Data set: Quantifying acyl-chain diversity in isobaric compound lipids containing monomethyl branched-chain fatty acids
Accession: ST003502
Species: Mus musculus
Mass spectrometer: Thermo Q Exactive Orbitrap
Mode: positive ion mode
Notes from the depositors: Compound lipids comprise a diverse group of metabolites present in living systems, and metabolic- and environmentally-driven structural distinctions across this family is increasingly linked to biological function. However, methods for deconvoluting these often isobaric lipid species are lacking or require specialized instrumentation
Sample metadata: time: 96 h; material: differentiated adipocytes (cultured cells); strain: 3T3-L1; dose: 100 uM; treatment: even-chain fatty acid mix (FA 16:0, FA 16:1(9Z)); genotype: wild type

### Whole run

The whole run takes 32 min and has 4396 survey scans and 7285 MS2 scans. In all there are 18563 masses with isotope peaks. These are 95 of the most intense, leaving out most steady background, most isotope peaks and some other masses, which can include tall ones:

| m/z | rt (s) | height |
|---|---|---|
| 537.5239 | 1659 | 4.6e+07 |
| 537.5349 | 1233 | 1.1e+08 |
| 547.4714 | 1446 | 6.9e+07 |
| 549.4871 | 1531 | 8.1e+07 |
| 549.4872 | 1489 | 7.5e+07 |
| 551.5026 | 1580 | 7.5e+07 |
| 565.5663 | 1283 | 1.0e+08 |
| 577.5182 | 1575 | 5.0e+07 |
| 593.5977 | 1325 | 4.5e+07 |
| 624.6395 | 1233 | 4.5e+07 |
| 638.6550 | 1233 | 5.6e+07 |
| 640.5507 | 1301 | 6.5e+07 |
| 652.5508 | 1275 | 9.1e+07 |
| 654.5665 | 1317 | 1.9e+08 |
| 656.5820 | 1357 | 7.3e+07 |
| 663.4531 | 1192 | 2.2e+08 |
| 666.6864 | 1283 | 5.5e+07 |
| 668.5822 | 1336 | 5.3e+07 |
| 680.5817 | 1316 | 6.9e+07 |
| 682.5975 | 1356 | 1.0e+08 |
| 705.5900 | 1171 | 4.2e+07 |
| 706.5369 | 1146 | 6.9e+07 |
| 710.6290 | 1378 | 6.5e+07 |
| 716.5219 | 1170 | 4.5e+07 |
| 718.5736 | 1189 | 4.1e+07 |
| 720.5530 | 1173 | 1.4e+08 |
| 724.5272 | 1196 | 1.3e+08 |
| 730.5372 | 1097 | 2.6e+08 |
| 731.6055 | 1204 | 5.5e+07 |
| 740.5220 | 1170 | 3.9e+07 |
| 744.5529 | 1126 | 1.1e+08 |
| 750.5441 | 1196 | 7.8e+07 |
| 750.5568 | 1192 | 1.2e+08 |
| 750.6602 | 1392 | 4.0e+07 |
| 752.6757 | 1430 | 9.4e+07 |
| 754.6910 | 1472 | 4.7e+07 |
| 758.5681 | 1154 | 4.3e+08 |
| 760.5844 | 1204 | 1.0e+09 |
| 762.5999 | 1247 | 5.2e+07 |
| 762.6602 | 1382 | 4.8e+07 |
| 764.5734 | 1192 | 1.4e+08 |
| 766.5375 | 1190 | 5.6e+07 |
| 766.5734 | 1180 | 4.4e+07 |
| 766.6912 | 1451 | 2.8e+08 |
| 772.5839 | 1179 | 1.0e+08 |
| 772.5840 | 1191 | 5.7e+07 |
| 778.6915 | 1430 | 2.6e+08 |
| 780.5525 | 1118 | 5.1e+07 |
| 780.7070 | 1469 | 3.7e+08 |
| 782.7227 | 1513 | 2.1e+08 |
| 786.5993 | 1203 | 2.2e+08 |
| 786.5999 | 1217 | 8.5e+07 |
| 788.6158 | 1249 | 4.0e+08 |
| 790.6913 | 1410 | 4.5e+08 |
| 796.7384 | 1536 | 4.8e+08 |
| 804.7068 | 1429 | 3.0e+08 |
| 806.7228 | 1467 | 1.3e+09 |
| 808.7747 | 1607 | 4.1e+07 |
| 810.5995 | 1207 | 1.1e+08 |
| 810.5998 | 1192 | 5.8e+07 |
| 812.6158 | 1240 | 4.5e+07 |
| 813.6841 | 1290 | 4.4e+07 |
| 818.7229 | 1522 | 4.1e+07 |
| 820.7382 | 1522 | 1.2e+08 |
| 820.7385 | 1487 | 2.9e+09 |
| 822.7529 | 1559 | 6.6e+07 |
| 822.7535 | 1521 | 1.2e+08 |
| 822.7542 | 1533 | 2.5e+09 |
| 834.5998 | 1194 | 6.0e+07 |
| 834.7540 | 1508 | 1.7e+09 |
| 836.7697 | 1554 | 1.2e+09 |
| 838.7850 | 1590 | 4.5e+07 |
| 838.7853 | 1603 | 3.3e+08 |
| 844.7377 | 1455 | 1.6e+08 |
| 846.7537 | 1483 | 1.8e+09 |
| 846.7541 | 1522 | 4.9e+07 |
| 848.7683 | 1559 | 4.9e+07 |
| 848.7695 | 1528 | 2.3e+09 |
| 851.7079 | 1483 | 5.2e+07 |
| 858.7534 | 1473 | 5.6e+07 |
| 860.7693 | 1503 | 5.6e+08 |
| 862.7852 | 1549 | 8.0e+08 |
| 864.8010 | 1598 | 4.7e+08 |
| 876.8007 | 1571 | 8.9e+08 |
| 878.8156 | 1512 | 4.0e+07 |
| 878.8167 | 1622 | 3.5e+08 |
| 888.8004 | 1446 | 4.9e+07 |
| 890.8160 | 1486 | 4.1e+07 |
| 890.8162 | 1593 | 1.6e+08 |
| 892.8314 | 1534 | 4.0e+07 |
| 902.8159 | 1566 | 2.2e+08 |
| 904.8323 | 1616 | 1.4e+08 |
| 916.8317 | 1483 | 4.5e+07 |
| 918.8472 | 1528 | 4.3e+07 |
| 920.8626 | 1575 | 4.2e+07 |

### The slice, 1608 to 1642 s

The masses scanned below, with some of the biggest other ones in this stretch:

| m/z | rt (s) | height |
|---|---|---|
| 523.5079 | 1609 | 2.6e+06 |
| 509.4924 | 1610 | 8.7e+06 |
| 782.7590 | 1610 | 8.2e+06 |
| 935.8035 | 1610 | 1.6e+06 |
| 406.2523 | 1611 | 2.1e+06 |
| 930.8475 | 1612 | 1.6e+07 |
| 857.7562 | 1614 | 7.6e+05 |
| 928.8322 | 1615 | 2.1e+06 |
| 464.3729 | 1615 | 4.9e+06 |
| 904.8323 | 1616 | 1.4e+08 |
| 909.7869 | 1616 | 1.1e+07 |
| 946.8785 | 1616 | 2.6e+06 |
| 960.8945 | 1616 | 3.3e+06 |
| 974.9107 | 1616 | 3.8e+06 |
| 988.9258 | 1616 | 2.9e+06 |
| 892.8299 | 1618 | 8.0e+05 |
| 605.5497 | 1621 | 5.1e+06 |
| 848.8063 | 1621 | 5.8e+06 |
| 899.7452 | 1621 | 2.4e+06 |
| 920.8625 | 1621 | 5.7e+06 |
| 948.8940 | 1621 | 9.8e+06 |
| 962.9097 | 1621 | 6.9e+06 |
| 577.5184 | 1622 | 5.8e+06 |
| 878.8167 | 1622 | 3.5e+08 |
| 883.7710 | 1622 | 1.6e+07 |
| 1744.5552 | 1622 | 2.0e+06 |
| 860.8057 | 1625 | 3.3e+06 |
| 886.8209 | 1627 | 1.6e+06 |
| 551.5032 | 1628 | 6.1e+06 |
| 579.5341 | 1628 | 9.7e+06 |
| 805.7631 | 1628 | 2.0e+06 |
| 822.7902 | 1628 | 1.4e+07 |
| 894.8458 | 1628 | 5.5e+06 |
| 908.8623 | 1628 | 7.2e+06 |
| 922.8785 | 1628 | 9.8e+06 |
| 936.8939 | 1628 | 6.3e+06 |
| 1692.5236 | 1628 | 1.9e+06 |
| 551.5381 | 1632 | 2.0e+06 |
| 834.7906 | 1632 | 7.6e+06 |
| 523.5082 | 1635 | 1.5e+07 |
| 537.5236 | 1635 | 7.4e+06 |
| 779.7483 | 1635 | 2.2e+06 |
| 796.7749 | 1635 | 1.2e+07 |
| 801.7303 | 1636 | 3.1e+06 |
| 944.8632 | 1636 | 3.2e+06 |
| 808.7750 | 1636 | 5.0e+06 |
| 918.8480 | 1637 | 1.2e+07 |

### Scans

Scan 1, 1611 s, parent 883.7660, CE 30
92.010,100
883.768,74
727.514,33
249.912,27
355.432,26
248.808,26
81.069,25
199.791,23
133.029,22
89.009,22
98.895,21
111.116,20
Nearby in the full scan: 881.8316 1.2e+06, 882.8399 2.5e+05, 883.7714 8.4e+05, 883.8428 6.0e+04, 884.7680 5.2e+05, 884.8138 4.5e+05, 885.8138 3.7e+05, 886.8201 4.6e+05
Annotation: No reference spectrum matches. No confident formula. Fragments with one fitting formula: 111.116 C8H15+, 81.069 C6H9+.

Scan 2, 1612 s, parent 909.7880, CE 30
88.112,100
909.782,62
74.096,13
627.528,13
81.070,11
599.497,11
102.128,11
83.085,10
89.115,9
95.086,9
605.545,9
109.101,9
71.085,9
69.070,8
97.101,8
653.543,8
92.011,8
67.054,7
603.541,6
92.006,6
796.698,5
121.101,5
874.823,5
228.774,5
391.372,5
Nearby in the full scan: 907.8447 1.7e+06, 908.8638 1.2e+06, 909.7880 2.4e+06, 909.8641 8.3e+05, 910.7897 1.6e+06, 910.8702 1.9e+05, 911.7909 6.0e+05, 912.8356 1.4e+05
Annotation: Composition C57H106NaO6+; not identified further. This ion alone may not settle the call. Some main peaks are unassigned, so the spectrum may be mixed.

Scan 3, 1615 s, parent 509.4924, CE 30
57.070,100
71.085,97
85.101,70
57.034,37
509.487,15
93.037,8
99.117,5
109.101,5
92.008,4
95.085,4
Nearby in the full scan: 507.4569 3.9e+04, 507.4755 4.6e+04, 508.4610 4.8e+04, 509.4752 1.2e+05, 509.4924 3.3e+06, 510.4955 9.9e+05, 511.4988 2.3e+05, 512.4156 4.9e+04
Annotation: Best ion formula, uncertain: C33H65O3+.
Peak assignments: 509.487: C33H65O3+ precursor; 109.101: C8H13+; 99.117: C7H15+; 95.085: C7H11+; 85.101: C6H13+; 71.085: C5H11+; 57.070: C4H9+; 57.034: C3H5O+

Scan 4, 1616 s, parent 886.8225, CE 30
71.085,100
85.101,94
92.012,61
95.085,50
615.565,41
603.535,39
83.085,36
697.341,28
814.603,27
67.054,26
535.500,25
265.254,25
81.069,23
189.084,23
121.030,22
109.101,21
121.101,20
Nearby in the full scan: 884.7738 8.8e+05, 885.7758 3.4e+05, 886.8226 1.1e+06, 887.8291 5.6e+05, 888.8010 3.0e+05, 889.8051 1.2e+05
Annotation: Best ion formula, uncertain: C57H108NO5+. This ion alone may not settle the call.
Peak assignments: 121.101: C9H13+; 109.101: C8H13+; 95.085: C7H11+; 85.101: C6H13+; 83.085: C6H11+; 81.069: C6H9+; 71.085: C5H11+; 67.054: C5H7+

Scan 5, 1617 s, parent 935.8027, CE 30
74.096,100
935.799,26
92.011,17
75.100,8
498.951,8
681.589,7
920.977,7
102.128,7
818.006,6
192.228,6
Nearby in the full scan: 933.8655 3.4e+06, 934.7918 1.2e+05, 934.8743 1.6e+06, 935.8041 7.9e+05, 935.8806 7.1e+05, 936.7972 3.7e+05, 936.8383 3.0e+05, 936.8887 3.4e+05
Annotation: Composition C59H108NaO6+; not identified further. This ion alone may not settle the call. Some main peaks are unassigned, so the spectrum may be mixed.

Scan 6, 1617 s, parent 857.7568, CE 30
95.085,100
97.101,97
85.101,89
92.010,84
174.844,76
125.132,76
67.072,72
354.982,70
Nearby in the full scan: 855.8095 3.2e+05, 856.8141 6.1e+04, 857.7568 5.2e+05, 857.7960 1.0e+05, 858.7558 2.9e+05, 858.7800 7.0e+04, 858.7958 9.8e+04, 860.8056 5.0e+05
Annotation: Best ion formula, uncertain: C53H102NaO6+.
Peak assignments: 125.132: C9H17+; 97.101: C7H13+; 95.085: C7H11+; 85.101: C6H13+

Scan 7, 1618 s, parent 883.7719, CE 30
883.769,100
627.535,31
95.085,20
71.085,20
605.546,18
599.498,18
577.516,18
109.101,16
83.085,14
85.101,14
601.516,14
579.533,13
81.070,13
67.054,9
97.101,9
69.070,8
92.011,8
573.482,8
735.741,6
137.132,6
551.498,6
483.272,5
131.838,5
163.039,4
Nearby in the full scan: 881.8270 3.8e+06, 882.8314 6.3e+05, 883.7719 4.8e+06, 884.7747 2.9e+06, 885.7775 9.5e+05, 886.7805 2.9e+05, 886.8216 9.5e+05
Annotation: Composition C55H104NaO6+; not identified further. Likely class: Glycerolipids.
Peak assignments: 883.769: C55H104NaO6+ precursor; 605.546: C37H74NaO4+; 599.498: C37H68NaO4+; 579.533: C37H71O4+; 573.482: C35H66NaO4+; 551.498: C33H68NaO4+; 163.039: C9H7O3+; 137.132: C10H17+; 109.101: C8H13+; 97.101: C7H13+; 95.085: C7H11+; 85.101: C6H13+; 83.085: C6H11+; 81.070: C6H9+; 71.085: C5H11+; 69.070: C5H9+; 67.054: C5H7+

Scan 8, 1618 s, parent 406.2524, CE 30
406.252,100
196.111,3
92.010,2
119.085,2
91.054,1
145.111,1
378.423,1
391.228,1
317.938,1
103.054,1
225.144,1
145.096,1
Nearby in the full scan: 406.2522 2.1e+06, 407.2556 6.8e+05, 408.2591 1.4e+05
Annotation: [M+H]+ of C30H31N; best candidate, uncertain: diAMS, CC(C)(c1ccccc1)c1ccc(Nc2ccc(C(C)(C)c3ccccc3)cc2)cc1. Likely class: Benzene and substituted derivatives.
Candidates for C30H31N [M+H]+, with the chance of each: diAMS, CC(C)(c1ccccc1)c1ccc(Nc2ccc(C(C)(C)c3ccccc3)cc2)cc1 (0.66); other (0.34)
Peak assignments: 406.252: C30H32N+ precursor; 391.228: C29H29N+•; 196.111: C14H14N+; 119.085: C9H11+; 103.054: C8H7+; 91.054: C7H7+

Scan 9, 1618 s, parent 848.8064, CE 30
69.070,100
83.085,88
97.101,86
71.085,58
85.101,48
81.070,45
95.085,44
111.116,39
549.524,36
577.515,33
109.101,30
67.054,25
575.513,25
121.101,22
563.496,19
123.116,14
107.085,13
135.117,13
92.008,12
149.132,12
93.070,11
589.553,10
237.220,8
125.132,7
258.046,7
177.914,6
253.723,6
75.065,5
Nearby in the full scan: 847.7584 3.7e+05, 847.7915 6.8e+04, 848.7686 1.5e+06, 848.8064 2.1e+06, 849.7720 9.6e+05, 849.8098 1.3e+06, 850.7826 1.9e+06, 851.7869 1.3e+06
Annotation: Best ion formula, uncertain: C54H106NO5+. This ion alone may not settle the call.
Peak assignments: 589.553: C39H73O3+; 549.524: C36H69O3+; 237.220: C16H29O+; 149.132: C11H17+; 135.117: C10H15+; 125.132: C9H17+; 123.116: C9H15+; 121.101: C9H13+; 111.116: C8H15+; 109.101: C8H13+; 107.085: C8H11+; 97.101: C7H13+; 95.085: C7H11+; 93.070: C7H9+; 85.101: C6H13+; 83.085: C6H11+; 81.070: C6H9+; 71.085: C5H11+; 69.070: C5H9+; 67.054: C5H7+

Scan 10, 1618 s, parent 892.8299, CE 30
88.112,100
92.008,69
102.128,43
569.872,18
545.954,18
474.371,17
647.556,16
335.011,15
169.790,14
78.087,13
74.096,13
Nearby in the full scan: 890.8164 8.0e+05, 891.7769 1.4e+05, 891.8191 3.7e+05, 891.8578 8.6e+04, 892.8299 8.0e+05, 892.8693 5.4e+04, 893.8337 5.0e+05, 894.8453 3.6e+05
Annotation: Best ion formula, uncertain: C56H110NO6+. A better scan would help confirm this.

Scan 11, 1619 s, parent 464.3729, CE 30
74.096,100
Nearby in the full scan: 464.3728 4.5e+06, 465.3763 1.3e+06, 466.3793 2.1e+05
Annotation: Best ion formula, uncertain: C28H50NO4+.
Peak assignments: 74.096: C4H12N+

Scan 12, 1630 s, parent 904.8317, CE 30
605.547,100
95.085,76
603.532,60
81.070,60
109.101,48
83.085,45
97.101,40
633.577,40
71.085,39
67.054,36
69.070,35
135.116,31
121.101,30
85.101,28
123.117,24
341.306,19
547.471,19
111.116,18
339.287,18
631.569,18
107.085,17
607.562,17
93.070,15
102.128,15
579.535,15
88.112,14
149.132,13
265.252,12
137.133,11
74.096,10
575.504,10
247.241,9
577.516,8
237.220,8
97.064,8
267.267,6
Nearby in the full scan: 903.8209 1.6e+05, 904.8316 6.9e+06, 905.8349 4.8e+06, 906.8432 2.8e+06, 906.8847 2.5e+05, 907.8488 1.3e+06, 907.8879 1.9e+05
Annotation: Composition C57H110NO6+; not identified further. Likely class: Glycerolipids.
Peak assignments: 605.547: C39H73O4+; 603.532: C39H71O4+; 577.516: C37H69O4+; 575.504: C37H67O4+; 547.471: C35H63O4+; 341.306: C24H39N+•; 267.267: C18H35O+; 265.252: C18H33O+; 247.241: C18H31+; 237.220: C16H29O+; 149.132: C11H17+; 137.133: C10H17+; 135.116: C10H15+; 123.117: C9H15+; 121.101: C9H13+; 111.116: C8H15+; 109.101: C8H13+; 107.085: C8H11+; 97.101: C7H13+; 97.064: C6H9O+; 95.085: C7H11+; 93.070: C7H9+; 85.101: C6H13+; 83.085: C6H11+; 81.070: C6H9+; 71.085: C5H11+; 69.070: C5H9+; 67.054: C5H7+

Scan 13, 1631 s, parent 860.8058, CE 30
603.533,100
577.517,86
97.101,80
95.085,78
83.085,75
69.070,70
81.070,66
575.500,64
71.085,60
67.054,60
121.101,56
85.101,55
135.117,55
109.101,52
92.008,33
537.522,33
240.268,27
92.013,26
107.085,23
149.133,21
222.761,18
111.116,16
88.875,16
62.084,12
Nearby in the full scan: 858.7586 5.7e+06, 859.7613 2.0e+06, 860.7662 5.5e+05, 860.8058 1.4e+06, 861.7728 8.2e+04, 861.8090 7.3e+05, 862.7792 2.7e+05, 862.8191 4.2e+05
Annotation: Composition C55H106NO5+; not identified further.
Peak assignments: 603.533: C39H71O4+; 577.517: C37H69O4+; 575.500: C37H67O4+; 537.522: C35H69O3+; 240.268: C16H34N+; 149.133: C11H17+; 135.117: C10H15+; 121.101: C9H13+; 111.116: C8H15+; 109.101: C8H13+; 107.085: C8H11+; 97.101: C7H13+; 95.085: C7H11+; 85.101: C6H13+; 83.085: C6H11+; 81.070: C6H9+; 71.085: C5H11+; 69.070: C5H9+; 67.054: C5H7+

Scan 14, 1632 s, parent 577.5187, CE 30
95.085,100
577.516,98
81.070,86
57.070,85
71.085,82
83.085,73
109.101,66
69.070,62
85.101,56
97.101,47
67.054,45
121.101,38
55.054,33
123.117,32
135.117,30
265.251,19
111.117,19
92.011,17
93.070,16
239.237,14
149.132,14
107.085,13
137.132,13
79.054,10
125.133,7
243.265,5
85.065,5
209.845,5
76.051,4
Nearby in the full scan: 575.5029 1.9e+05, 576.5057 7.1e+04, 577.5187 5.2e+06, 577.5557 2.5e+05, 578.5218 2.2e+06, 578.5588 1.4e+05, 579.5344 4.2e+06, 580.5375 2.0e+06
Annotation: Composition C37H69O4+; not identified further.
Peak assignments: 577.516: C37H69O4+ precursor; 239.237: C16H31O+; 149.132: C11H17+; 137.132: C10H17+; 135.117: C10H15+; 125.133: C9H17+; 123.117: C9H15+; 121.101: C9H13+; 111.117: C8H15+; 109.101: C8H13+; 107.085: C8H11+; 97.101: C7H13+; 95.085: C7H11+; 93.070: C7H9+; 85.101: C6H13+; 85.065: C5H9O+; 83.085: C6H11+; 81.070: C6H9+; 79.054: C6H7+; 71.085: C5H11+; 69.070: C5H9+; 67.054: C5H7+; 57.070: C4H9+; 55.054: C4H7+

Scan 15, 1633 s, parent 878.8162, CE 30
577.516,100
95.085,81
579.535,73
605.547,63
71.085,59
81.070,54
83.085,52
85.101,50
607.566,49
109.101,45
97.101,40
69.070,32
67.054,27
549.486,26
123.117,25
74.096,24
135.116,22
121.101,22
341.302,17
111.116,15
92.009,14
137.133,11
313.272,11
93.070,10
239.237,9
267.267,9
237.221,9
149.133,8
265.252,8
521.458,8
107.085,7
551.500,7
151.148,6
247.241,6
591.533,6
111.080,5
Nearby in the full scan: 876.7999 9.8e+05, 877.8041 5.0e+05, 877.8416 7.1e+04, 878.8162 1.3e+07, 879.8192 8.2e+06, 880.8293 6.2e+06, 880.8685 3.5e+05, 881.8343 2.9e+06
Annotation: This mass peaks at the same time as that of scan 7, and together they fit one molecule, C55H104O6, as [M+Na]+ there and [M+NH4]+ here. So this ion is probably C55H108NO6+.
Peak assignments: 607.566: C39H75O4+; 605.547: C39H73O4+; 591.533: C38H71O4+; 579.535: C37H71O4+; 577.516: C37H69O4+; 551.500: C35H67O4+; 549.486: C35H65O4+; 313.272: C19H37O3+; 267.267: C18H35O+; 265.252: C18H33O+; 247.241: C18H31+; 239.237: C16H31O+; 237.221: C16H29O+; 151.148: C11H19+; 149.133: C11H17+; 137.133: C10H17+; 135.116: C10H15+; 123.117: C9H15+; 121.101: C9H13+; 111.116: C8H15+; 111.080: C7H11O+; 109.101: C8H13+; 107.085: C8H11+; 97.101: C7H13+; 95.085: C7H11+; 93.070: C7H9+; 85.101: C6H13+; 83.085: C6H11+; 81.070: C6H9+; 71.085: C5H11+; 69.070: C5H9+; 67.054: C5H7+

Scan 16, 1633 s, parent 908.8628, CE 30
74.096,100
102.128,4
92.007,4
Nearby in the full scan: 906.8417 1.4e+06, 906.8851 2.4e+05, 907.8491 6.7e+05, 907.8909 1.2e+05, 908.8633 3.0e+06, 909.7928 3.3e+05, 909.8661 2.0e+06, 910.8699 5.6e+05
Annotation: Composition C57H114NO6+; not identified further. Likely class: Glycerolipids.

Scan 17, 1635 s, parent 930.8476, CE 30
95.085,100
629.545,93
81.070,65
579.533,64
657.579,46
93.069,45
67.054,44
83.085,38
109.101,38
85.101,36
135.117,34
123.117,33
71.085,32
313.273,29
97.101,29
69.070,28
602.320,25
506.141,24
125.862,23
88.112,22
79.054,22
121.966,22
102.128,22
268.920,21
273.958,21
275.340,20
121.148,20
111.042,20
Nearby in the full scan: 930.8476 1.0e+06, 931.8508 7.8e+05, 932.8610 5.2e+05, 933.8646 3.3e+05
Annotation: Composition C59H112NO6+; not identified further. Likely class: Glycerolipids.
Peak assignments: 657.579: C43H77O4+; 579.533: C37H71O4+; 313.273: C19H37O3+; 135.117: C10H15+; 123.117: C9H15+; 109.101: C8H13+; 97.101: C7H13+; 95.085: C7H11+; 93.069: C7H9+; 85.101: C6H13+; 83.085: C6H11+; 81.070: C6H9+; 79.054: C6H7+; 71.085: C5H11+; 69.070: C5H9+; 67.054: C5H7+

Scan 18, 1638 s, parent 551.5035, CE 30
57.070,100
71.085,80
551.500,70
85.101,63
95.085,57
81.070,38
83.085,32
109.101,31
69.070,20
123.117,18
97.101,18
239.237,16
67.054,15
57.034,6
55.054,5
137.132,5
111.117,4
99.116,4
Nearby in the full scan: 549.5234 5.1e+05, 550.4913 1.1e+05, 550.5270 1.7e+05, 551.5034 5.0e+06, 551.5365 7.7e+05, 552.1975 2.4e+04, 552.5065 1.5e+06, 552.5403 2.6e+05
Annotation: Composition C35H67O4+; not identified further. Likely class: Glycerolipids.
Peak assignments: 551.500: C35H67O4+ precursor; 239.237: C16H31O+; 137.132: C10H17+; 123.117: C9H15+; 111.117: C8H15+; 109.101: C8H13+; 99.116: C7H15+; 97.101: C7H13+; 95.085: C7H11+; 85.101: C6H13+; 83.085: C6H11+; 81.070: C6H9+; 71.085: C5H11+; 69.070: C5H9+; 67.054: C5H7+; 57.070: C4H9+; 57.034: C3H5O+; 55.054: C4H7+

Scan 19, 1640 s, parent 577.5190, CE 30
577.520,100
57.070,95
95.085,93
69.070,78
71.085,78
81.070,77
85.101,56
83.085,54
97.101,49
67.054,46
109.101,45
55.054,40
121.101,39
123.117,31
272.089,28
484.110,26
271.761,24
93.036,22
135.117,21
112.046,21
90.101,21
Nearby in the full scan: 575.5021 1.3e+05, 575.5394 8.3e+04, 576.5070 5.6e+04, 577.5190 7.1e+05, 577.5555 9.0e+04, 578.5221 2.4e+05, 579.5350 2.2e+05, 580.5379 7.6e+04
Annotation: Composition C37H69O4+; not identified further.
Peak assignments: 577.520: C37H69O4+ precursor; 135.117: C10H15+; 123.117: C9H15+; 121.101: C9H13+; 109.101: C8H13+; 97.101: C7H13+; 95.085: C7H11+; 85.101: C6H13+; 83.085: C6H11+; 81.070: C6H9+; 71.085: C5H11+; 69.070: C5H9+; 67.054: C5H7+; 57.070: C4H9+; 55.054: C4H7+

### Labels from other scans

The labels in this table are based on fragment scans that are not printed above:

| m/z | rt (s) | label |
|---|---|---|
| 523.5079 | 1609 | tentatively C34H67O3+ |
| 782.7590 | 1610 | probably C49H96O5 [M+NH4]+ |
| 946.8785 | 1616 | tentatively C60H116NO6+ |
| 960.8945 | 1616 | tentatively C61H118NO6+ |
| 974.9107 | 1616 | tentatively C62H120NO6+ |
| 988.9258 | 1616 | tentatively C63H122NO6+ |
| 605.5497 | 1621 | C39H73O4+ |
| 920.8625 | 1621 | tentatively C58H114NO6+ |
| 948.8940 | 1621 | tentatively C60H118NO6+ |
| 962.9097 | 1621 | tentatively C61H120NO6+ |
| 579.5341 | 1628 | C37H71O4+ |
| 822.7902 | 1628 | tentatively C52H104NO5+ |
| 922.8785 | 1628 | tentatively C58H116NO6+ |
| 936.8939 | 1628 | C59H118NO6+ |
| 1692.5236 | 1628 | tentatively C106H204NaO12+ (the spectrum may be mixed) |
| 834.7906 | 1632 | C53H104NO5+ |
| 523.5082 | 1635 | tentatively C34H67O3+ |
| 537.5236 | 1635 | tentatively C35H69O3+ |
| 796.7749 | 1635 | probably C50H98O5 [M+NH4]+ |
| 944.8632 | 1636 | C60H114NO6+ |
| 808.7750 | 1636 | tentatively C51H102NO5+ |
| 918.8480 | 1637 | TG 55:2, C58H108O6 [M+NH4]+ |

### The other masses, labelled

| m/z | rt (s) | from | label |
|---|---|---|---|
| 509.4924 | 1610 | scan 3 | tentatively C33H65O3+ |
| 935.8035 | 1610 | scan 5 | probably C59H108NaO6+ (the spectrum may be mixed) |
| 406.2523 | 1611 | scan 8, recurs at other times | tentatively diAMS, C30H31N [M+H]+, usually a lab contaminant (perhaps background, or a peak's tail) |
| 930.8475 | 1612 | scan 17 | C59H112NO6+ |
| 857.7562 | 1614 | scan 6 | tentatively C53H102NaO6+ |
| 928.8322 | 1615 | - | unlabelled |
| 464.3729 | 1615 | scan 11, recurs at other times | tentatively C28H50NO4+ (perhaps background, or a peak's tail) |
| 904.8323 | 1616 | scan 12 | C57H110NO6+ |
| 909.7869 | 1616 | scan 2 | probably C57H106NaO6+ (the spectrum may be mixed) |
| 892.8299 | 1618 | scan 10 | tentatively C56H110NO6+ |
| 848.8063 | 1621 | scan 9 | tentatively C54H106NO5+ |
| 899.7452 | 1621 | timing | probably [M+K]+ of the molecule that gives 878.8167 (C55H104O6) |
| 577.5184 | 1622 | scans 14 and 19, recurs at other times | C37H69O4+ (perhaps background, or a peak's tail) |
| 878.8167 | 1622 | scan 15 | C55H108NO6+, which with 883.7710, 899.7452 and 1744.5552 fits [M+NH4]+ of C55H104O6 |
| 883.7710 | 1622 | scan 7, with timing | probably [M+Na]+ of the molecule that gives 878.8167 (C55H104O6) |
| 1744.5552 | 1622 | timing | probably [2M+Na]+ of the molecule that gives 878.8167 (C55H104O6) |
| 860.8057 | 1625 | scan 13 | C55H106NO5+ |
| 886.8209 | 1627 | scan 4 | tentatively C57H108NO5+ |
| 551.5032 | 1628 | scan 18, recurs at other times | C35H67O4+ (perhaps background, or a peak's tail) |
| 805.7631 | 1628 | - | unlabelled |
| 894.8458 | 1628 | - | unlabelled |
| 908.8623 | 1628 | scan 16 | C57H114NO6+ |
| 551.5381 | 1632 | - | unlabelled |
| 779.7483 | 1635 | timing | probably [M+H]+ of the molecule that gives 796.7749 (C50H98O5) |
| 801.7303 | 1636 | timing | probably [M+Na]+ of the molecule that gives 796.7749 (C50H98O5) |

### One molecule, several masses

- At 1622 s, 4 masses probably come from one molecule, C55H104O6: 878.8167 [M+NH4]+, 883.7710 [M+Na]+, 899.7452 [M+K]+ and 1744.5552 [2M+Na]+.
- At 1635 s, 3 masses probably come from one molecule, C50H98O5: 796.7749 [M+NH4]+, 779.7483 [M+H]+ and 801.7303 [M+Na]+.